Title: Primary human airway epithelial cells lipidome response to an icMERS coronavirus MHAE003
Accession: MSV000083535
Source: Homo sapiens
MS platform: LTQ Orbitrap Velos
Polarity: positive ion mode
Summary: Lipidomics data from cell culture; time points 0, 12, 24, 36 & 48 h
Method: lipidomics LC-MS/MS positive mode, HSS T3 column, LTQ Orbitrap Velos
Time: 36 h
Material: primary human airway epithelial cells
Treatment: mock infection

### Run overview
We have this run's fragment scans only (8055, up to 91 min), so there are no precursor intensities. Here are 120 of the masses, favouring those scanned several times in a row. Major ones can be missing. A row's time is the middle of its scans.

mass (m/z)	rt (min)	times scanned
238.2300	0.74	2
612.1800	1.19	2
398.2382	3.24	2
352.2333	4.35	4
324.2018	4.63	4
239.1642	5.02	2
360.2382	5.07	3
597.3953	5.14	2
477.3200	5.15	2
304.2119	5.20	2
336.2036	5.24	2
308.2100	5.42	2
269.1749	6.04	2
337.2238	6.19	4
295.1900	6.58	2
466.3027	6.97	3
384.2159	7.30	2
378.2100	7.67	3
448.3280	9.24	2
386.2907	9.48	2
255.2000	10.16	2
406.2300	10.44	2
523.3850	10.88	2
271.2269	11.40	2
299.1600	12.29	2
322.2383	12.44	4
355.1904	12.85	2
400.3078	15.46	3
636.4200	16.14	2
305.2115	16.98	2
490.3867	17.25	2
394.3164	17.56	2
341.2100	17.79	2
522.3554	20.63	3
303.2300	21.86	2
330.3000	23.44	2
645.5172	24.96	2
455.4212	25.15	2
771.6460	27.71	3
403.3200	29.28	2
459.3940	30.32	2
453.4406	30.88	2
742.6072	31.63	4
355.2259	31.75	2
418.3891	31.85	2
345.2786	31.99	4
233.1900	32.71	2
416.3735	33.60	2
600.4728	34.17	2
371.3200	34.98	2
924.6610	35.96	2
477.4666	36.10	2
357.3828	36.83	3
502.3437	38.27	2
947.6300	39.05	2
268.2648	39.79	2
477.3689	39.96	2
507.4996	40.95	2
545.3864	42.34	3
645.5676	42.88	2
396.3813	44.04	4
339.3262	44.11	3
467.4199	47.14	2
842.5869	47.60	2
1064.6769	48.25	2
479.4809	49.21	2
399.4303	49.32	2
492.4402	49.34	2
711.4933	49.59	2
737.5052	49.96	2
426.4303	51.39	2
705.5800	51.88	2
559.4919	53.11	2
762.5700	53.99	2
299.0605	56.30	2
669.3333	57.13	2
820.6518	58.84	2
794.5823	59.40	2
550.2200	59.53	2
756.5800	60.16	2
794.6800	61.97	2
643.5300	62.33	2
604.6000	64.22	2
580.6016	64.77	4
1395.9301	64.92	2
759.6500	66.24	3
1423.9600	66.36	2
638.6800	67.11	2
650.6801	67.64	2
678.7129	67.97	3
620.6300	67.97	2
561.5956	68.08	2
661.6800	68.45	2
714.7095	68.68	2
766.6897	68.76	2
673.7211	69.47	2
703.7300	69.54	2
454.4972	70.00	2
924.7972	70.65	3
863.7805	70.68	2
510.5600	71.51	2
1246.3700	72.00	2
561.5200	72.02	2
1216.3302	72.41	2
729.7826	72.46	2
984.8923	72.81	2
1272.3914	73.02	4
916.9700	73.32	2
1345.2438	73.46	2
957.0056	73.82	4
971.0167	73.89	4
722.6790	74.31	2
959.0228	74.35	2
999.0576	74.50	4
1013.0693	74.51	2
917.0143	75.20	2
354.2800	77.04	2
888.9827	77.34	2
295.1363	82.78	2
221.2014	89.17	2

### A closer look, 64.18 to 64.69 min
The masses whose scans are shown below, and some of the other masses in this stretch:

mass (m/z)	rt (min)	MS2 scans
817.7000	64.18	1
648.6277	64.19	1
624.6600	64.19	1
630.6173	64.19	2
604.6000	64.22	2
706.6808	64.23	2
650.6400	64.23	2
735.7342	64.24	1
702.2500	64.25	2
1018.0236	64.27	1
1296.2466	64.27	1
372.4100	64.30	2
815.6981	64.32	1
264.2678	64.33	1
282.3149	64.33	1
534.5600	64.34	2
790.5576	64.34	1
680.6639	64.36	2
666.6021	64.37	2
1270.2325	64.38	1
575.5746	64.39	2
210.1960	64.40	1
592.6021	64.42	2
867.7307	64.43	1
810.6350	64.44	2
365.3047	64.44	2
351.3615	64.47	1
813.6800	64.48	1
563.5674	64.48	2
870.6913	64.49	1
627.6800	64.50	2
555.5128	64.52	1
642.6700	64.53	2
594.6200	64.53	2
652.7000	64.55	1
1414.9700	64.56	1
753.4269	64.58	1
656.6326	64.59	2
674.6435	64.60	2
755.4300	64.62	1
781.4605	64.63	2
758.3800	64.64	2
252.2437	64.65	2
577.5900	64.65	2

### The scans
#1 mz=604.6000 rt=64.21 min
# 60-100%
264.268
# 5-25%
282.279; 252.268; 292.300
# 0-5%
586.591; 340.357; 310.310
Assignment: Lipid: Cer 18:1;O2/22:0 (C40H79NO3, [M+H-H2O]+).
Assigned peaks: 292.300: C20H38N+; 282.279: C18H36NO+; 264.268: C18H34N+; 252.268: C17H34N+

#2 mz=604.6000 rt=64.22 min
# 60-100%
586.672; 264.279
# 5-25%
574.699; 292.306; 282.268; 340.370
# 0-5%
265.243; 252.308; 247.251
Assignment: Ion formula C40H78NO2+; adduct and structure open. This scan alone may not settle the call.

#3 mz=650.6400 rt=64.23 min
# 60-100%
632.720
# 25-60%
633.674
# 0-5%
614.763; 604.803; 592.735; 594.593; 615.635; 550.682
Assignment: Tentative composition C42H84NO3+. This scan alone may not settle the call. Some main peaks are unassigned, so the spectrum may be mixed.

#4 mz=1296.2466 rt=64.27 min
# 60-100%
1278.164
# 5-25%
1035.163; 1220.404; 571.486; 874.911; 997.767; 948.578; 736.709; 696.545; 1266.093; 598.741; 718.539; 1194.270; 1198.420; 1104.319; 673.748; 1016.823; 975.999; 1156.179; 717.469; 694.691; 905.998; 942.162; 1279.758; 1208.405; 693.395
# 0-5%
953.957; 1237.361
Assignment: Tentative composition C84H163N2O6+. Another ion of the same compound would help confirm this. Some main peaks are unassigned, so the spectrum may be mixed.

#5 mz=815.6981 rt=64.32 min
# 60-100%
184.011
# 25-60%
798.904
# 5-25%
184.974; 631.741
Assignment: Tentative composition C47H96N2O6P+.

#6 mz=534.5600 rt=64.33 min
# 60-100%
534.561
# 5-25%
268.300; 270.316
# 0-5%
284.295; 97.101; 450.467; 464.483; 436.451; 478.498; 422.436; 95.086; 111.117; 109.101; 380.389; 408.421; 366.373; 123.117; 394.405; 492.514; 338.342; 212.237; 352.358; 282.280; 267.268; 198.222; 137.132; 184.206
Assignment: Ion C36H72NO+, likely [M+H]+ of C36H71NO; structure open. Class: Fatty Acyls.
Candidates for C36H71NO [M+H]+, with the chance of each: N-[(Z)-octadec-9-enyl]octadecanamide, CCCCCCCCC=CCCCCCCCCNC(=O)CCCCCCCCCCCCCCCCC: 44%; something else: 56%
Assigned peaks: 534.561: precursor; 492.514: C33H66NO+ (loss of C3H6); 478.498: C32H64NO+ (loss of C4H8); 464.483: C31H62NO+ (loss of C5H10); 450.467: C30H60NO+ (loss of C6H12); 436.451: C29H58NO+ (loss of C7H14); 422.436: C28H56NO+; 408.421: C27H54NO+; 394.405: C26H52NO+; 380.389: C25H50NO+; 366.373: C24H48NO+; 352.358: C23H46NO+; 338.342: C22H44NO+; 284.295: C18H38NO+; 270.316: C18H40N+; 268.300: C18H38N+; 212.237: C14H30N+; 123.117: C9H15+; 111.117: C8H15+; 109.101: C8H13+; 97.101: C7H13+; 95.086: C7H11+

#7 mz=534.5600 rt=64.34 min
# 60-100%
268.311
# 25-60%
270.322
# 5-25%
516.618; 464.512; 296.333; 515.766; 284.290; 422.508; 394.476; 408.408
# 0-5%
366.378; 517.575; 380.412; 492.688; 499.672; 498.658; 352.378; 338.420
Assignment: Tentative composition C36H72NO+.
Candidates for C36H71NO [M+H]+, with the chance of each: N-[(Z)-octadec-9-enyl]octadecanamide, CCCCCCCCC=CCCCCCCCCNC(=O)CCCCCCCCCCCCCCCCC: 11%; N-octadecyloctadec-9-enamide, CCCCCCCCC=CCCCCCCCC(=O)NCCCCCCCCCCCCCCCCCC: 7%; something else: 82%
Assigned peaks: 296.333: C20H42N+

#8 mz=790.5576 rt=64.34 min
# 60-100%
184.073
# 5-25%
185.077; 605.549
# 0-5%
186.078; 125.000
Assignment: Ion C42H81NO10P+, likely [M+H]+ of C42H80NO10P; structure open. Class: Glycerophospholipids.
Assigned peaks: 605.549: C39H73O4+; 184.073: C5H15NO4P+

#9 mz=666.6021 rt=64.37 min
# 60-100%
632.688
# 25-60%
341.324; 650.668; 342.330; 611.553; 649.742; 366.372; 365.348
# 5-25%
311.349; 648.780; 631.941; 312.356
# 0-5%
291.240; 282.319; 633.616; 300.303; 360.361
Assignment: Ion formula C41H80NO5+; adduct and structure open. This scan alone may not settle the call. Some main peaks are unassigned, so the spectrum may be mixed.

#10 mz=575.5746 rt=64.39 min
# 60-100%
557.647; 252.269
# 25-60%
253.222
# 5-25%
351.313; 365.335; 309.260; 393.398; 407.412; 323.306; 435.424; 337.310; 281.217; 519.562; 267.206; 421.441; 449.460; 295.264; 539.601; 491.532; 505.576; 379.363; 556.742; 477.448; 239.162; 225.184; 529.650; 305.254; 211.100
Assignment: Ion formula C39H75O2+; adduct and structure open. Another ion of the same compound would help confirm this. Some main peaks are unassigned, so the spectrum may be mixed.

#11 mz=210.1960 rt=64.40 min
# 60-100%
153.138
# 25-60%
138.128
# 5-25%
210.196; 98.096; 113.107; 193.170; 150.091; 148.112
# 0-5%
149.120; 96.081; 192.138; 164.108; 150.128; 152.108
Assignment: Ion C12H24N3+, likely [M+H]+ of C12H23N3; structure open.
Assigned peaks: 210.196: precursor; 193.170: C12H21N2+ (loss of NH3); 153.138: C9H17N2+ (loss of C3H7N); 138.128: C9H16N+ (loss of C3H8N2); 113.107: C6H13N2+ (loss of C6H11N); 98.096: C6H12N+

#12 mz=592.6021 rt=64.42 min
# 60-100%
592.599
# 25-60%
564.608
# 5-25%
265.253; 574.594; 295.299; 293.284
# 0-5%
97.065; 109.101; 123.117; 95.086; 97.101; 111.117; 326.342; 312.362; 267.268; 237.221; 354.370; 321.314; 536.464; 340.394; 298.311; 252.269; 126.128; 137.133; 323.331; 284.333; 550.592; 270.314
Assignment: Ion formula C39H78NO2+; adduct and structure open.
Assigned peaks: 592.599: precursor; 574.594: C39H76NO+ (loss of H2O); 564.608: C38H78NO+ (loss of CO); 326.342: C21H44NO+; 321.314: C22H41O+; 312.362: C21H46N+; 295.299: C20H39O+; 293.284: C20H37O+; 267.268: C18H35O+; 265.253: C18H33O+; 237.221: C16H29O+; 123.117: C9H15+; 111.117: C8H15+; 109.101: C8H13+; 97.101: C7H13+; 97.065: C6H9O+; 95.086: C7H11+

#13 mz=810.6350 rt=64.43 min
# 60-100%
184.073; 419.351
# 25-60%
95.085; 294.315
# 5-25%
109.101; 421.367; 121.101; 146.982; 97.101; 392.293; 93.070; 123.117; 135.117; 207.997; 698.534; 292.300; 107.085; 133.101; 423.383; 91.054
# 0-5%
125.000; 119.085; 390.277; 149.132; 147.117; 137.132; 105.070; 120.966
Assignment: Ion C47H89NO7P+, likely [M+H]+ of C47H88NO7P; structure open. Class: Glycerophospholipids.
Assigned peaks: 423.383: C27H51O3+; 421.367: C27H49O3+; 419.351: C27H47O3+; 294.315: C20H40N+; 292.300: C20H38N+; 184.073: C5H15NO4P+; 149.132: C11H17+; 135.117: C10H15+; 133.101: C10H13+; 125.000: C2H6O4P+; 123.117: C9H15+; 121.101: C9H13+; 119.085: C9H11+; 109.101: C8H13+; 107.085: C8H11+; 97.101: C7H13+; 95.085: C7H11+; 93.070: C7H9+; 91.054: C7H7+

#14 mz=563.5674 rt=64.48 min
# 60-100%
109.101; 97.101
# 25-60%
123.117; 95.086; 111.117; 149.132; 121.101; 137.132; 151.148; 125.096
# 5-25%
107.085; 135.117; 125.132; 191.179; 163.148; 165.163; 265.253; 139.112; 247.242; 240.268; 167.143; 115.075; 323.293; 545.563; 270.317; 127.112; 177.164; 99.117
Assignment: Fragments with one fitting formula: 165.163 C12H21+, 163.148 C12H19+, 151.148 C11H19+, 149.132 C11H17+, 137.132 C10H17+, 135.117 C10H15+, 125.132 C9H17+, 123.117 C9H15+, 121.101 C9H13+, 111.117 C8H15+, 109.101 C8H13+, 107.085 C8H11+, 99.117 C7H15+, 97.101 C7H13+, 95.086 C7H11+.

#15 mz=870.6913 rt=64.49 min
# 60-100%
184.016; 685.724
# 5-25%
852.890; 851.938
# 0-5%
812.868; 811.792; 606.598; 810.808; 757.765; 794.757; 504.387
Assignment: Likely the lipid PC 42:2 (C50H96NO8P, [M+H]+). This scan alone may not settle the call.
Assigned peaks: 685.724: C48H93O+; 184.016: C7H7NO3P+

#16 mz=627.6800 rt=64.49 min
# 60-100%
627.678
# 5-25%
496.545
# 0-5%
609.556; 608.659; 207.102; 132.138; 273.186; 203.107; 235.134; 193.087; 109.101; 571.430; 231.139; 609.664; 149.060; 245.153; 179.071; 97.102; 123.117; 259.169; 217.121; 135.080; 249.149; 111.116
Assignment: Fragments with one fitting formula: 132.138 C7H18NO+, 123.117 C9H15+, 111.116 C8H15+, 109.101 C8H13+, 97.102 C7H13+.

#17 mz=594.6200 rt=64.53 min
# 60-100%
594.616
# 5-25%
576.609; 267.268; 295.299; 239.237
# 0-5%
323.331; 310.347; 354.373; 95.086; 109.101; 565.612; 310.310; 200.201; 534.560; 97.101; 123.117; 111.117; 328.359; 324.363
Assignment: C39H80NO2+ fits the precursor's mass; [M+H]+ of C39H79NO2. Structure not assigned.
Assigned peaks: 594.616: precursor; 576.609: C39H78NO+ (loss of H2O); 534.560: C36H72NO+ (loss of C3H8O); 354.373: C23H48NO+; 328.359: C21H46NO+; 324.363: C22H46N+; 323.331: C22H43O+; 310.347: C21H44N+; 310.310: C20H40NO+; 295.299: C20H39O+; 267.268: C18H35O+; 239.237: C16H31O+; 200.201: C12H26NO+; 123.117: C9H15+; 111.117: C8H15+; 109.101: C8H13+; 97.101: C7H13+; 95.086: C7H11+

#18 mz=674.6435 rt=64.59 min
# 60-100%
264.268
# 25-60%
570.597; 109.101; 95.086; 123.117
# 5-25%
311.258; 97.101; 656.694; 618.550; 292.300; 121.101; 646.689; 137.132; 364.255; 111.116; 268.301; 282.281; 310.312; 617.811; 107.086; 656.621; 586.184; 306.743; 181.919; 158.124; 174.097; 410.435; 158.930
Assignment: Cer 18:1;O2/26:2, C44H83NO3, [M+H]+; ceramide by its class-specific fragments.
Assigned peaks: 570.597: C40H76N+; 410.435: C27H56NO+; 311.258: C19H35O3+; 310.312: C20H40NO+; 292.300: C20H38N+; 282.281: C18H36NO+; 268.301: C18H38N+; 264.268: C18H34N+; 137.132: C10H17+; 123.117: C9H15+; 121.101: C9H13+; 111.116: C8H15+; 109.101: C8H13+; 107.086: C8H11+; 97.101: C7H13+; 95.086: C7H11+

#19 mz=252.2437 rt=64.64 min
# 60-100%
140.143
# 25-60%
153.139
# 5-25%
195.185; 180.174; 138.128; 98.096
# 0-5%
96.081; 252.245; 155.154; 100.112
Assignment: Ion C15H30N3+, likely [M+H]+ of C15H29N3; structure open.
Assigned peaks: 252.245: precursor; 195.185: C12H23N2+ (loss of C3H7N); 180.174: C12H22N+ (loss of C3H8N2); 153.139: C9H17N2+ (loss of C6H13N); 140.143: C9H18N+; 138.128: C9H16N+; 98.096: C6H12N+

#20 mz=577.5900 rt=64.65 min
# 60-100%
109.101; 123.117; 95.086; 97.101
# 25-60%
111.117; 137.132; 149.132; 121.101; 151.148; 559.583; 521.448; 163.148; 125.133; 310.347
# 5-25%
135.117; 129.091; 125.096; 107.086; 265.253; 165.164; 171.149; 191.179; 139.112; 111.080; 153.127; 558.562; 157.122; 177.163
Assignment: Ion C39H77O2+, likely [M+H]+ of C39H76O2; structure open.
Assigned peaks: 559.583: C39H75O+ (loss of H2O); 265.253: C18H33O+; 191.179: C14H23+; 177.163: C13H21+; 165.164: C12H21+; 163.148: C12H19+; 157.122: C9H17O2+; 153.127: C10H17O+; 151.148: C11H19+; 149.132: C11H17+; 139.112: C9H15O+; 137.132: C10H17+; 135.117: C10H15+; 129.091: C7H13O2+; 125.133: C9H17+; 125.096: C8H13O+; 123.117: C9H15+; 121.101: C9H13+; 111.117: C8H15+; 111.080: C7H11O+; 109.101: C8H13+; 107.086: C8H11+; 97.101: C7H13+; 95.086: C7H11+

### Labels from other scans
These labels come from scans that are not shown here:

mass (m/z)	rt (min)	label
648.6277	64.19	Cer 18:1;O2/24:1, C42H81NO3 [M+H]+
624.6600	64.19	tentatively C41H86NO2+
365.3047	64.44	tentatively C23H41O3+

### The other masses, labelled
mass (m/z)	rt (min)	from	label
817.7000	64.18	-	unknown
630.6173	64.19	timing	probably [M+H-H2O]+ of the molecule that gives 648.6277 (Cer 18:1;O2/24:1)
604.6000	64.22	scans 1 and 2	Cer 18:1;O2/22:0, C40H79NO3 [M+H-H2O]+
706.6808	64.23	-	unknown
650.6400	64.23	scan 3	tentatively C42H84NO3+ (the spectrum may be mixed)
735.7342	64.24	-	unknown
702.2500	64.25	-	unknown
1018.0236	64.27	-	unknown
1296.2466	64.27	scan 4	tentatively C84H163N2O6+ (the spectrum may be mixed)
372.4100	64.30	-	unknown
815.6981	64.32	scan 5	tentatively C47H96N2O6P+
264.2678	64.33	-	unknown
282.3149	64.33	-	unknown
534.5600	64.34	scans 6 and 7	probably C36H71NO [M+H]+
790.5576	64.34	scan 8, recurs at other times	probably C42H80NO10P [M+H]+ (perhaps background, or a peak's tail)
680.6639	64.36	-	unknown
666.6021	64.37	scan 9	probably C41H80NO5+ (the spectrum may be mixed)
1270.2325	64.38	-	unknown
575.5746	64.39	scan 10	probably C39H75O2+ (the spectrum may be mixed)
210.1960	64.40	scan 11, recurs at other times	probably C12H23N3 [M+H]+ (perhaps background, or a peak's tail)
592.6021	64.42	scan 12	C39H78NO2+
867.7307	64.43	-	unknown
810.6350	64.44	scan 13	probably C47H88NO7P [M+H]+
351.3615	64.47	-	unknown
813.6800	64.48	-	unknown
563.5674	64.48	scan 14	unknown
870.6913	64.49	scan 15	likely PC 42:2, C50H96NO8P [M+H]+
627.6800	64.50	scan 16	unknown
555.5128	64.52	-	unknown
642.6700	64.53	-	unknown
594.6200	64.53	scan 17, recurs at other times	probably C39H79NO2 [M+H]+ (perhaps background, or a peak's tail)
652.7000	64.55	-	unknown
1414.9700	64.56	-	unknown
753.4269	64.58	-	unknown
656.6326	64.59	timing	probably [M+H-H2O]+ of the molecule that gives 674.6435 (Cer 18:1;O2/26:2)
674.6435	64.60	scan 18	Cer 18:1;O2/26:2, C44H83NO3 [M+H]+
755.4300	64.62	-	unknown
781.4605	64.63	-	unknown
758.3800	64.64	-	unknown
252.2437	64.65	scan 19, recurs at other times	probably C15H29N3 [M+H]+ (perhaps background, or a peak's tail)
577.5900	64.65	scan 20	probably C39H76O2 [M+H]+

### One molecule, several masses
- At 64.19 min, 2 masses probably come from one molecule, Cer 18:1;O2/24:1 (C42H81NO3): 648.6277 [M+H]+ and 630.6173 [M+H-H2O]+.
- At 64.60 min, 2 masses probably come from one molecule, Cer 18:1;O2/26:2 (C44H83NO3): 674.6435 [M+H]+ and 656.6326 [M+H-H2O]+.